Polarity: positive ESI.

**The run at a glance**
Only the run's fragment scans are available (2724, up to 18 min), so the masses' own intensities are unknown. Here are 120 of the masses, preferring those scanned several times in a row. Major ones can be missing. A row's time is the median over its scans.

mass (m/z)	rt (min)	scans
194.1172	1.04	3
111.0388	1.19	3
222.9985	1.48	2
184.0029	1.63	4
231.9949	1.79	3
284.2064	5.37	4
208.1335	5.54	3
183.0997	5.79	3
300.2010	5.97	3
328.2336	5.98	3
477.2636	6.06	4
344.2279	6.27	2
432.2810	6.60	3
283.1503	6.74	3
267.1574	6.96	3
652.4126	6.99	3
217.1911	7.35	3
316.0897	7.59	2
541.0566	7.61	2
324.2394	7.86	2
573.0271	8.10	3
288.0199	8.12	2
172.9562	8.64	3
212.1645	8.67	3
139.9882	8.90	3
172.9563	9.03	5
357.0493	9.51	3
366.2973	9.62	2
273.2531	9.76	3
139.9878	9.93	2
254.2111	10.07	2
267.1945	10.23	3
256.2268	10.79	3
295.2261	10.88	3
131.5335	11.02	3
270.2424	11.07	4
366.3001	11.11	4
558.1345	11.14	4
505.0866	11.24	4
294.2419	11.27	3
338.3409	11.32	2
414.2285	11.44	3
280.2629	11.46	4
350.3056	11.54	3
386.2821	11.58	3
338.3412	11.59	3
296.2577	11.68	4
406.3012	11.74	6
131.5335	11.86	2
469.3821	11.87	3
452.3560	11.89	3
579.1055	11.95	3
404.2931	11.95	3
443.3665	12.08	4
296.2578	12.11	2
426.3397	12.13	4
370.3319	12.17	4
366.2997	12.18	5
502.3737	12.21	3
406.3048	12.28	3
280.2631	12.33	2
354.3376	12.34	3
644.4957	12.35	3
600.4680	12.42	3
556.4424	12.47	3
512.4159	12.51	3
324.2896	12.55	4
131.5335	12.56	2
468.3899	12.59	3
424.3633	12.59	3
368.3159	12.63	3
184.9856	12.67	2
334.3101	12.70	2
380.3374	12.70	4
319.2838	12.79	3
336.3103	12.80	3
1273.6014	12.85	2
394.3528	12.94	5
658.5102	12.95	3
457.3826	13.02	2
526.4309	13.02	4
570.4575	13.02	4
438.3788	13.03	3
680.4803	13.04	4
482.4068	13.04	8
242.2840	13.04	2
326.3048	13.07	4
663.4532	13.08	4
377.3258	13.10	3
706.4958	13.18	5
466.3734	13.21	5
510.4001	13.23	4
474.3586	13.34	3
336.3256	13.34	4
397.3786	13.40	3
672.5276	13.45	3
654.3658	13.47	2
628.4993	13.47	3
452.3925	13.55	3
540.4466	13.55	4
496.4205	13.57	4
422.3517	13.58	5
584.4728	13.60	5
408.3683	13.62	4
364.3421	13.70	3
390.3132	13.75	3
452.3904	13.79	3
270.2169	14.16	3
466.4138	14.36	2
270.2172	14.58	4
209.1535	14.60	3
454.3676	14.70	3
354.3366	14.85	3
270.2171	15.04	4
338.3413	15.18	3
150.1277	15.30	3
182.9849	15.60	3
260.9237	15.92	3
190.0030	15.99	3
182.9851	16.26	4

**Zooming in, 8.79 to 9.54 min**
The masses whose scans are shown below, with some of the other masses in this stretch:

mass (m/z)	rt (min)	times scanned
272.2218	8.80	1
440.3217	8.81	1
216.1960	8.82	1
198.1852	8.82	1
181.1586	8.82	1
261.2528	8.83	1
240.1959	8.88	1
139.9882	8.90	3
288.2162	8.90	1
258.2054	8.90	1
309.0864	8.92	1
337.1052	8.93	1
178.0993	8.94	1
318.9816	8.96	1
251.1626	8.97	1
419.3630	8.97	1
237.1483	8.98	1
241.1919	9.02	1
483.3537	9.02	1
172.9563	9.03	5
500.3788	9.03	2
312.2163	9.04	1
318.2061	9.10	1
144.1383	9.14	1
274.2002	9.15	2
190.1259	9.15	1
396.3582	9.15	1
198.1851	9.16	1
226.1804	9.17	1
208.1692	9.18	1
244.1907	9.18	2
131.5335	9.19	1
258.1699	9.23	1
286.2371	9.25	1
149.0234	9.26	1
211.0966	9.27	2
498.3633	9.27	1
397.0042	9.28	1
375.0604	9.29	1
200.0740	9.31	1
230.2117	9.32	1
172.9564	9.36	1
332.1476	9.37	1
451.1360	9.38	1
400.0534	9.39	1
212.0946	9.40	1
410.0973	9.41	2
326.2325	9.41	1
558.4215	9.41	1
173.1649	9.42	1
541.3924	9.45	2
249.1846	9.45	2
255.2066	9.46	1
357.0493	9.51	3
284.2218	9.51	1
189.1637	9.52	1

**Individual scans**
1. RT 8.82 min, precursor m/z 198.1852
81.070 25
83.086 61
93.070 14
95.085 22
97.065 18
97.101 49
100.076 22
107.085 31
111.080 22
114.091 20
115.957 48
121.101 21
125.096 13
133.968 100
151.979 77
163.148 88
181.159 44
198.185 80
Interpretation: Composition C12H24NO+; not identified further.
Peak assignments:
  198.185: C12H24NO+ (precursor)
  181.159: C12H21O+ (NH3 lost)
  163.148: C12H19+ (H2O + NH3 lost)
  125.096: C8H13O+ (C4H11N lost)
  121.101: C9H13+
  114.091: C6H12NO+ (C6H12 lost)
  111.080: C7H11O+ (C5H13N lost)
  107.085: C8H11+
  100.076: C5H10NO+ (C7H14 lost)
  97.101: C7H13+
  97.065: C6H9O+
  95.085: C7H11+
  93.070: C7H9+
  83.086: C6H11+
  81.070: C6H9+

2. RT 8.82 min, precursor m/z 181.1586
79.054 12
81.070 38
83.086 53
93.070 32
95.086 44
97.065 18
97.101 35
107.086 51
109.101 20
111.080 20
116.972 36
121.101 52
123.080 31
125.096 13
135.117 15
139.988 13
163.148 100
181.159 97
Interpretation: Composition C12H21O+; not identified further.
Peak assignments:
  181.159: C12H21O+ (precursor)
  163.148: C12H19+ (H2O lost)
  135.117: C10H15+ (C2H6O lost)
  125.096: C8H13O+ (C4H8 lost)
  123.080: C8H11O+ (C4H10 lost)
  121.101: C9H13+ (C3H8O lost)
  111.080: C7H11O+ (C5H10 lost)
  109.101: C8H13+ (C4H8O lost)
  107.086: C8H11+ (C4H10O lost)
  97.101: C7H13+ (C5H8O lost)
  97.065: C6H9O+ (C6H12 lost)
  95.086: C7H11+ (C5H10O lost)
  93.070: C7H9+ (C5H12O lost)
  83.086: C6H11+ (C6H10O lost)
  81.070: C6H9+
  79.054: C6H7+

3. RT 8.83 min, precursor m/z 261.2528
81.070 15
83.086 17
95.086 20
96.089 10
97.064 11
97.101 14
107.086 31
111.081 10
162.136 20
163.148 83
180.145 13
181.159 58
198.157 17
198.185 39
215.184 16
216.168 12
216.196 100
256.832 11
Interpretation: Best ion formula, uncertain: C14H33N2O2+.
Peak assignments:
  216.196: C12H26NO2+ (C2H7N lost)
  198.185: C12H24NO+
  111.081: C7H11O+
  107.086: C8H11+
  97.101: C7H13+
  97.064: C6H9O+
  95.086: C7H11+
  83.086: C6H11+
  81.070: C6H9+

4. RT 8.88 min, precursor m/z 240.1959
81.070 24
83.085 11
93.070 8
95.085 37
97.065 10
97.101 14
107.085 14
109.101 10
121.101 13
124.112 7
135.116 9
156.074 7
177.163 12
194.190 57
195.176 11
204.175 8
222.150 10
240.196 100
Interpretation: Composition C14H26NO2+; not identified further.
Peak assignments:
  240.196: C14H26NO2+ (precursor)
  204.175: C14H22N+ (2 H2O lost)
  194.190: C13H24N+ (CH2O2 lost)
  177.163: C13H21+ (CH5NO2 lost)
  135.116: C10H15+
  124.112: C8H14N+
  121.101: C9H13+
  109.101: C8H13+
  107.085: C8H11+
  97.101: C7H13+
  97.065: C6H9O+
  95.085: C7H11+
  93.070: C7H9+
  83.085: C6H11+
  81.070: C6H9+
Chance of each structure:
  14-amino-14-oxotetradecanoic acid, NC(=O)CCCCCCCCCCCCC(=O)O as [M+H-H2O]+ (in silico): 0.11
  azacyclopentadecane-2,15-dione, O=C1CCCCCCCCCCCCC(=O)N1 as [M+H]+: 0.09
  13-cyanotridecanoic acid, N#CCCCCCCCCCCCCC(=O)O as [M+H]+: 0.05
  none of these: 0.75

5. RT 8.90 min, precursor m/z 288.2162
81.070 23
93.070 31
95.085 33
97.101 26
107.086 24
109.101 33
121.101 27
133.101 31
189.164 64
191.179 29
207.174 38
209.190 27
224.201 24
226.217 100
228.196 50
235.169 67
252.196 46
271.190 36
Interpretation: Composition C15H30NO4+; not identified further.
Peak assignments:
  271.190: C15H27O4+ (NH3 lost)
  252.196: C15H26NO2+ (2 H2O lost)
  235.169: C15H23O2+ (2 H2O + NH3 lost)
  228.196: C13H26NO2+ (C2H4O2 lost)
  226.217: C14H28NO+ (CH2O3 lost)
  224.201: C14H26NO+ (CH2O2 + H2O lost)
  209.190: C14H25O+ (CH5NO3 lost)
  207.174: C14H23O+
  191.179: C14H23+
  189.164: C14H21+
  133.101: C10H13+
  121.101: C9H13+
  109.101: C8H13+
  107.086: C8H11+
  97.101: C7H13+
  95.085: C7H11+
  93.070: C7H9+
  81.070: C6H9+

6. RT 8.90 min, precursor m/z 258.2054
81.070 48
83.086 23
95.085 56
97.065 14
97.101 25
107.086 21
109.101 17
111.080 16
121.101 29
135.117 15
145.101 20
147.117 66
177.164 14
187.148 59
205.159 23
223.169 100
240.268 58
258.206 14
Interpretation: C14H28NO3+; most likely C14H24O3 as [M+NH4]+. No structure assigned.
Peak assignments:
  258.206: C14H28NO3+ (precursor)
  223.169: C14H23O2+ (H2O + NH3 lost)
  205.159: C14H21O+ (2 H2O + NH3 lost)
  187.148: C14H19+
  177.164: C13H21+
  147.117: C11H15+
  145.101: C11H13+
  135.117: C10H15+
  121.101: C9H13+
  111.080: C7H11O+
  109.101: C8H13+
  107.086: C8H11+
  97.101: C7H13+
  97.065: C6H9O+
  95.085: C7H11+
  83.086: C6H11+
  81.070: C6H9+

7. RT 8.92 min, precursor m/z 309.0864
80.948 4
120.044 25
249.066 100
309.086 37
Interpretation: C17H13N2O4+; most likely C17H12N2O4 as [M+H]+. No structure assigned.
Peak assignments:
  309.086: C17H13N2O4+ (precursor)
  249.066: C15H9N2O2+ (C2H4O2 lost)
  120.044: C7H6NO+
Chance of each structure for C17H12N2O4 [M+H]+:
  COC(=O)C1(O)c2ccccc2N=C2C(=O)c3ccccc3N21: 0.40
  none of these: 0.60

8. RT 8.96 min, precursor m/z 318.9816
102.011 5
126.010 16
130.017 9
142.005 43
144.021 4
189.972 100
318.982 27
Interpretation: C10H9Cl2N4O2S+; most likely C10H8Cl2N4O2S as [M+H]+. No structure assigned.
Peak assignments:
  318.982: C10H9Cl2N4O2S+ (precursor)
  189.972: C6H5ClNO2S+
  144.021: C6H7ClNO+
  142.005: C6H5ClNO+
  130.017: C4H5ClN3+
  126.010: C6H5ClN+
  102.011: C4H5ClN+
Chance of each structure for C10H8Cl2N4O2S [M+H]+:
  Nc1ccc(S(=O)(=O)Nc2ccc(Cl)nn2)cc1Cl (in silico): 0.15
  Nc1ccc(S(=O)(=O)Nc2cncc(Cl)n2)cc1Cl (in silico): 0.05
  none of these: 0.80

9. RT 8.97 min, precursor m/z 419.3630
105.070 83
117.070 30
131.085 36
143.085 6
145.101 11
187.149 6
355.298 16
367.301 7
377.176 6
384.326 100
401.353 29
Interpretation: C26H47N2O2+; most likely C26H46N2O2 as [M+H]+. No structure assigned.
Peak assignments:
  401.353: C26H45N2O+ (H2O lost)
  384.326: C26H42NO+ (H2O + NH3 lost)
  355.298: C25H39O+
  187.149: C14H19+
  145.101: C11H13+
  143.085: C11H11+
  131.085: C10H11+
  117.070: C9H9+
  105.070: C8H9+

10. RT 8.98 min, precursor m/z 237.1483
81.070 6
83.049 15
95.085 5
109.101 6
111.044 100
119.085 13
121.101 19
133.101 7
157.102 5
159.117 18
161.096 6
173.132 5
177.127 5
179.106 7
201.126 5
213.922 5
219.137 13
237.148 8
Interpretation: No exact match. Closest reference: 7-methylidene-10-oxo-4-propan-2-ylundec-5-enoic acid, C=C(C=CC(CCC(=O)O)C(C)C)CCC(C)=O ([M+H]+ 253.1798), shifted by -16.0313 (-CH4). That gives C14H20O3 ([M+H]+). The formula is firmer than the structure.
Peak assignments:
  237.148: C14H21O3+ (precursor)
  219.137: C14H19O2+ (H2O lost)
  179.106: C11H15O2+ (C3H6O lost)
  177.127: C12H17O+ (C2H4O2 lost)
  173.132: C13H17+ (CH2O2 + H2O lost)
  161.096: C11H13O+ (C3H8O2 lost)
  159.117: C12H15+ (C2H6O3 lost)
  157.102: C12H13+
  133.101: C10H13+
  121.101: C9H13+
  119.085: C9H11+
  111.044: C6H7O2+
  109.101: C8H13+
  95.085: C7H11+
  81.070: C6H9+

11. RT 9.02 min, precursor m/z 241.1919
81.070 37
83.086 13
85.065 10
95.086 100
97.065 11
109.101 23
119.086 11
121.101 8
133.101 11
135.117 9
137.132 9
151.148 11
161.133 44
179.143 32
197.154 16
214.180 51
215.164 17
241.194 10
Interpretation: Level 3: related to the [M]+ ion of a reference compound, C[N+]12CCCCC1C(COC(=O)CCN)CCC2, with -CH2 (-14.0157 Da). That gives C13H25N2O2+. Suggests one CH2 fewer (demethylated form or lower homolog). Treat the relationship as a lead only.
Peak assignments:
  241.194: C13H25N2O2+ (precursor)
  214.180: C12H24NO2+ (HCN lost)
  197.154: C12H21O2+ (CH4N2 lost)
  179.143: C12H19O+ (CH6N2O lost)
  161.133: C12H17+
  133.101: C10H13+
  121.101: C9H13+
  119.086: C9H11+
  109.101: C8H13+
  97.065: C6H9O+
  95.086: C7H11+
  85.065: C5H9O+
  83.086: C6H11+
  81.070: C6H9+

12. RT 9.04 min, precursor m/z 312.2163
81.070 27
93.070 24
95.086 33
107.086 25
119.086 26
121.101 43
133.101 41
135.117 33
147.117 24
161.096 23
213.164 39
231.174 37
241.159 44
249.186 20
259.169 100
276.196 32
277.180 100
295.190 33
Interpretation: Composition C17H30NO4+; not identified further.
Peak assignments:
  295.190: C17H27O4+ (NH3 lost)
  277.180: C17H25O3+ (H2O + NH3 lost)
  276.196: C17H26NO2+ (2 H2O lost)
  259.169: C17H23O2+ (2 H2O + NH3 lost)
  249.186: C16H25O2+ (CH5NO2 lost)
  241.159: C17H21O+
  231.174: C16H23O+
  213.164: C16H21+
  161.096: C11H13O+
  147.117: C11H15+
  135.117: C10H15+
  133.101: C10H13+
  121.101: C9H13+
  119.086: C9H11+
  107.086: C8H11+
  95.086: C7H11+
  93.070: C7H9+
  81.070: C6H9+

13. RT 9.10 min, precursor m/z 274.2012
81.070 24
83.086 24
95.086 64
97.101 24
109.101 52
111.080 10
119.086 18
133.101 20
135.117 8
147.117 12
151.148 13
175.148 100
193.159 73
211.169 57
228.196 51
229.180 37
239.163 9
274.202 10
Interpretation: Composition C14H28NO4+; not identified further.
Peak assignments:
  274.202: C14H28NO4+ (precursor)
  239.163: C14H23O3+ (H2O + NH3 lost)
  229.180: C13H25O3+ (CH3NO lost)
  228.196: C13H26NO2+ (CH2O2 lost)
  211.169: C13H23O2+ (CH5NO2 lost)
  193.159: C13H21O+
  175.148: C13H19+
  151.148: C11H19+
  147.117: C11H15+
  135.117: C10H15+
  133.101: C10H13+
  119.086: C9H11+
  111.080: C7H11O+
  109.101: C8H13+
  97.101: C7H13+
  95.086: C7H11+
  83.086: C6H11+
  81.070: C6H9+

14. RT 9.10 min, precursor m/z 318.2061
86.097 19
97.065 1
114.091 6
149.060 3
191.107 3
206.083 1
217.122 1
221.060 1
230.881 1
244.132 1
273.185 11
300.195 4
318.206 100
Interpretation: Composition C19H28NO3+; not identified further.
Peak assignments:
  318.206: C19H28NO3+ (precursor)
  300.195: C19H26NO2+ (H2O lost)
  273.185: C18H25O2+ (CH3NO lost)
  244.132: C15H18NO2+ (C4H10O lost)
  217.122: C14H17O2+
  191.107: C12H15O2+
  149.060: C9H9O2+
  114.091: C6H12NO+
  97.065: C6H9O+
  86.097: C5H12N+

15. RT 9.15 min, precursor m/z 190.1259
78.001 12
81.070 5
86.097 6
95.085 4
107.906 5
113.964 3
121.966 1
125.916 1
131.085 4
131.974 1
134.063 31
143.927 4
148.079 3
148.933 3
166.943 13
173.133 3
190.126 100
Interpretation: C9H20NOS+; most likely C9H19NOS as [M+H]+. No structure assigned.
Peak assignments:
  190.126: C9H20NOS+ (precursor)
  148.079: C6H14NOS+ (C3H6 lost)
  134.063: C5H12NOS+ (C4H8 lost)
  95.085: C7H11+
  86.097: C5H12N+
  81.070: C6H9+
  78.001: CH4NOS+

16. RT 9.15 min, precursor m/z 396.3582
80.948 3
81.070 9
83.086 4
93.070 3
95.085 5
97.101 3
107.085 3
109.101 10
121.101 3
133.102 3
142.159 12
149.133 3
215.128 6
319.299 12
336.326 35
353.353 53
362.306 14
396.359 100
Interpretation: Neutral losses: HNCO to 353.353. By mass alone: 149.133 C11H17+, 142.159 C9H20N+, 133.102 C10H13+, 109.101 C8H13+, 107.085 C8H11+, 97.101 C7H13+, 95.085 C7H11+, 93.070 C7H9+, 83.086 C6H11+, 81.070 C6H9+. Candidate ion formulas, none certain: C23H46N3O2+, score 0.32. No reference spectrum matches.

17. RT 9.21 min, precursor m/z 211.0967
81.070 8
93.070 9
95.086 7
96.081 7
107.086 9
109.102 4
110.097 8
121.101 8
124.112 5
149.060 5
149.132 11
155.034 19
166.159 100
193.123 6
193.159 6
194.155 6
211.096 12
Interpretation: C11H15O4+; most likely C11H14O4 as [M+H]+. No structure assigned. Much of the strong signal is not assigned to this ion.

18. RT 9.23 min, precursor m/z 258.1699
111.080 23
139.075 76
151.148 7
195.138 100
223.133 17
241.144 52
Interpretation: Composition C13H24NO4+; not identified further.
Peak assignments:
  241.144: C13H21O4+ (NH3 lost)
  223.133: C13H19O3+ (H2O + NH3 lost)
  195.138: C12H19O2+ (CH5NO2 lost)
  151.148: C11H19+
  139.075: C8H11O2+
  111.080: C7H11O+

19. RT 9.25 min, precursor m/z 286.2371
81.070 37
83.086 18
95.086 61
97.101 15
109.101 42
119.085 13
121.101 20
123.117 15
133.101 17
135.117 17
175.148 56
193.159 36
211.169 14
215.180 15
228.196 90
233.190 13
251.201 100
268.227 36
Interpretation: Composition C16H32NO3+; not identified further.
Peak assignments:
  268.227: C16H30NO2+ (H2O lost)
  251.201: C16H27O2+ (H2O + NH3 lost)
  233.190: C16H25O+ (2 H2O + NH3 lost)
  228.196: C13H26NO2+ (C3H6O lost)
  215.180: C16H23+
  211.169: C13H23O2+ (C3H9NO lost)
  193.159: C13H21O+
  175.148: C13H19+
  135.117: C10H15+
  133.101: C10H13+
  123.117: C9H15+
  121.101: C9H13+
  119.085: C9H11+
  109.101: C8H13+
  97.101: C7H13+
  95.086: C7H11+
  83.086: C6H11+
  81.070: C6H9+

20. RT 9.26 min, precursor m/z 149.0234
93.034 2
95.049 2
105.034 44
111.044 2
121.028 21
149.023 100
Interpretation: Composition C8H5O3+; not identified further.
Peak assignments:
  149.023: C8H5O3+ (precursor)
  121.028: C7H5O2+ (CO lost)
  105.034: C7H5O+ (CO2 lost)
  93.034: C6H5O+ (C2O2 lost)

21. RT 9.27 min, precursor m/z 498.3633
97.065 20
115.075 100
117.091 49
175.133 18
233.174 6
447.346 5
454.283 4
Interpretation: C24H52NO9+; most likely C24H48O9 as [M+NH4]+. No structure assigned.
Peak assignments:
  233.174: C12H25O4+
  175.133: C9H19O3+
  117.091: C6H13O2+
  115.075: C6H11O2+
  97.065: C6H9O+

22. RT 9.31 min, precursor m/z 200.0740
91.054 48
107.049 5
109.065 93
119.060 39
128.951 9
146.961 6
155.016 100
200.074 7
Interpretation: Composition C9H14NO2S+; not identified further. Class: Benzene and substituted derivatives.
Peak assignments:
  200.074: C9H14NO2S+ (precursor)
  155.016: C7H7O2S+ (C2H7N lost)
  109.065: C7H9O+ (C2H5NOS lost)
  107.049: C7H7O+ (C2H7NOS lost)
  91.054: C7H7+

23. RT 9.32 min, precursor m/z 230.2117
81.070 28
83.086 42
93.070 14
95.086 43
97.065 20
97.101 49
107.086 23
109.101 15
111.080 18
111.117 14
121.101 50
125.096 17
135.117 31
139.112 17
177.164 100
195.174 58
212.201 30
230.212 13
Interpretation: Composition C13H28NO2+; not identified further. Class: Fatty Acyls.
Peak assignments:
  230.212: C13H28NO2+ (precursor)
  212.201: C13H26NO+ (H2O lost)
  195.174: C13H23O+ (H2O + NH3 lost)
  177.164: C13H21+ (2 H2O + NH3 lost)
  135.117: C10H15+
  125.096: C8H13O+
  121.101: C9H13+
  111.117: C8H15+
  111.080: C7H11O+
  109.101: C8H13+
  107.086: C8H11+
  97.101: C7H13+
  97.065: C6H9O+
  95.086: C7H11+
  93.070: C7H9+
  83.086: C6H11+
  81.070: C6H9+

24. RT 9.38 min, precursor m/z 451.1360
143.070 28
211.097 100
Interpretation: Candidate ion formulas, none certain: C18H28O11P+, score 0.44; C23H24NaO8+, score 0.27. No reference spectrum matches.

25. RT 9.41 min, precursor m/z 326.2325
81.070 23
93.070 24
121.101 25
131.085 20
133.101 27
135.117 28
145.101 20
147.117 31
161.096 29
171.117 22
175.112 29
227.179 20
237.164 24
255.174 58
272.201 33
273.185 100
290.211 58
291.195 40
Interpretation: Composition C18H32NO4+; not identified further.
Peak assignments:
  291.195: C18H27O3+ (H2O + NH3 lost)
  290.211: C18H28NO2+ (2 H2O lost)
  273.185: C18H25O2+ (2 H2O + NH3 lost)
  272.201: C18H26NO+ (3 H2O lost)
  255.174: C18H23O+
  237.164: C18H21+
  227.179: C17H23+
  175.112: C12H15O+
  171.117: C13H15+
  161.096: C11H13O+
  147.117: C11H15+
  145.101: C11H13+
  135.117: C10H15+
  133.101: C10H13+
  131.085: C10H11+
  121.101: C9H13+
  93.070: C7H9+
  81.070: C6H9+

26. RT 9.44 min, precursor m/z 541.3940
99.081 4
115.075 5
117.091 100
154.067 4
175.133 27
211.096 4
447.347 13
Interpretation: [M+H]+ of C27H56O10; best candidate, uncertain: PPG (9), CC(O)COC(C)COC(C)COC(C)COC(C)COC(C)COC(C)COC(C)COC(C)CO. Class: Organooxygen compounds.
Peak assignments:
  211.096: C11H15O4+
  175.133: C9H19O3+
  117.091: C6H13O2+
  115.075: C6H11O2+
  99.081: C6H11O+
Chance of each structure for C27H56O10 [M+H]+:
  PPG (9), CC(O)COC(C)COC(C)COC(C)COC(C)COC(C)COC(C)COC(C)COC(C)CO: 0.65
  none of these: 0.35

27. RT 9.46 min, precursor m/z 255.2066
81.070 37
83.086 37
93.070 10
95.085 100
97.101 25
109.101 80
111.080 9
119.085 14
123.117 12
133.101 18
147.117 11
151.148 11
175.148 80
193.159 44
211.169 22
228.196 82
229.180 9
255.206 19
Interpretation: Composition C14H27N2O2+; not identified further.
Peak assignments:
  255.206: C14H27N2O2+ (precursor)
  228.196: C13H26NO2+ (HCN lost)
  211.169: C13H23O2+ (CH4N2 lost)
  193.159: C13H21O+ (CH6N2O lost)
  175.148: C13H19+
  151.148: C11H19+
  147.117: C11H15+
  133.101: C10H13+
  123.117: C9H15+
  119.085: C9H11+
  111.080: C7H11O+
  109.101: C8H13+
  97.101: C7H13+
  95.085: C7H11+
  93.070: C7H9+
  83.086: C6H11+
  81.070: C6H9+

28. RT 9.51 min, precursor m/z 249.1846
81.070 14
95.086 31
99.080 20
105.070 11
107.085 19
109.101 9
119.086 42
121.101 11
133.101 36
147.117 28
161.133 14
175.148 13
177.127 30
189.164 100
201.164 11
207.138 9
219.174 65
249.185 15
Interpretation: Composition C16H25O2+; not identified further.
Peak assignments:
  249.185: C16H25O2+ (precursor)
  219.174: C15H23O+ (CH2O lost)
  207.138: C13H19O2+ (C3H6 lost)
  201.164: C15H21+ (CH4O2 lost)
  189.164: C14H21+ (C2H4O2 lost)
  177.127: C12H17O+ (C4H8O lost)
  175.148: C13H19+ (C3H6O2 lost)
  161.133: C12H17+ (C4H8O2 lost)
  147.117: C11H15+
  133.101: C10H13+
  121.101: C9H13+
  119.086: C9H11+
  109.101: C8H13+
  107.085: C8H11+
  105.070: C8H9+
  99.080: C6H11O+
  95.086: C7H11+
  81.070: C6H9+

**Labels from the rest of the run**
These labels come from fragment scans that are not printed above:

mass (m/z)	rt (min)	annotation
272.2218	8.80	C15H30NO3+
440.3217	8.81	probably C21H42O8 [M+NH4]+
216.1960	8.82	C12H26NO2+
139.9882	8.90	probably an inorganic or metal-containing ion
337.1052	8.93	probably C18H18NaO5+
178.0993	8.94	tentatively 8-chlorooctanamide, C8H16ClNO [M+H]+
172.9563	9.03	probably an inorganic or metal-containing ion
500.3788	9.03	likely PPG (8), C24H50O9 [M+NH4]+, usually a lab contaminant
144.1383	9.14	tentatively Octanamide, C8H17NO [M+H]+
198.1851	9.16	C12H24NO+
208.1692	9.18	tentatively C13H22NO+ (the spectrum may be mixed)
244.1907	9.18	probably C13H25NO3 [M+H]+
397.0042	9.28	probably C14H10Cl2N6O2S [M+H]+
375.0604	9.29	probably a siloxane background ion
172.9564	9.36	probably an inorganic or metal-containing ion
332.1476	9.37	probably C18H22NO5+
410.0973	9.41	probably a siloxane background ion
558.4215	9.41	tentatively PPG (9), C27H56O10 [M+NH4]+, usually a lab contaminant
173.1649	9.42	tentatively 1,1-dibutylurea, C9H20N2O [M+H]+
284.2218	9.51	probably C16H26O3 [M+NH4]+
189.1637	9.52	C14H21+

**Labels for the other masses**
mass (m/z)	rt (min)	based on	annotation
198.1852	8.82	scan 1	C12H24NO+
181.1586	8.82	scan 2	C12H21O+
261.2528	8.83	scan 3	tentatively C14H33N2O2+
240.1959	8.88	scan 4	C14H26NO2+
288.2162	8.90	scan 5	C15H30NO4+
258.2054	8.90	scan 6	probably C14H24O3 [M+NH4]+
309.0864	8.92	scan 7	probably C17H12N2O4 [M+H]+
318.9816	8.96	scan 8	probably C10H8Cl2N4O2S [M+H]+
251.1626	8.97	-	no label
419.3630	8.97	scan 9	probably C26H46N2O2 [M+H]+
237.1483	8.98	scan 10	probably C14H20O3 [M+H]+
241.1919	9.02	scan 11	C13H25N2O2+
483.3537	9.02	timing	probably [M+H]+ of the molecule that gives 500.3788 (likely PPG (8)), usually a lab contaminant
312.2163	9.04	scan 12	C17H30NO4+
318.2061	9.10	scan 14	C19H28NO3+
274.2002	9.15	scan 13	C14H28NO4+
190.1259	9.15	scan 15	probably C9H19NOS [M+H]+
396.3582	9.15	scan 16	no label
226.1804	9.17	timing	probably [M+H-H2O]+ of the molecule that gives 244.1907 (C13H25NO3)
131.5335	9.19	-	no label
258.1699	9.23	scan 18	C13H24NO4+
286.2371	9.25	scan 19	C16H32NO3+
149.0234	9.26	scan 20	C8H5O3+
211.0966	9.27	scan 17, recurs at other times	probably C11H14O4 [M+H]+ (the spectrum may be mixed) (perhaps background, or a peak's tail)
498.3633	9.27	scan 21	probably C24H48O9 [M+NH4]+
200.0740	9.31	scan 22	C9H14NO2S+
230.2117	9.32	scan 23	C13H28NO2+
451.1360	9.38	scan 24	no label
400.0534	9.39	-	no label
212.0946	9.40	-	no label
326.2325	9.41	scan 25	C18H32NO4+
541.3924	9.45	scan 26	tentatively PPG (9), C27H56O10 [M+H]+, usually a lab contaminant
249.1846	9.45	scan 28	C16H25O2+
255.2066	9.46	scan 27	C14H27N2O2+
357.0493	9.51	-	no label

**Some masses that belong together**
- At 9.03 min, 2 masses probably come from one molecule, likely PPG (8) (C24H50O9), usually a lab contaminant: 500.3788 [M+NH4]+ and 483.3537 [M+H]+.
- At 9.18 min, 2 masses probably come from one molecule, C13H25NO3: 244.1907 [M+H]+ and 226.1804 [M+H-H2O]+.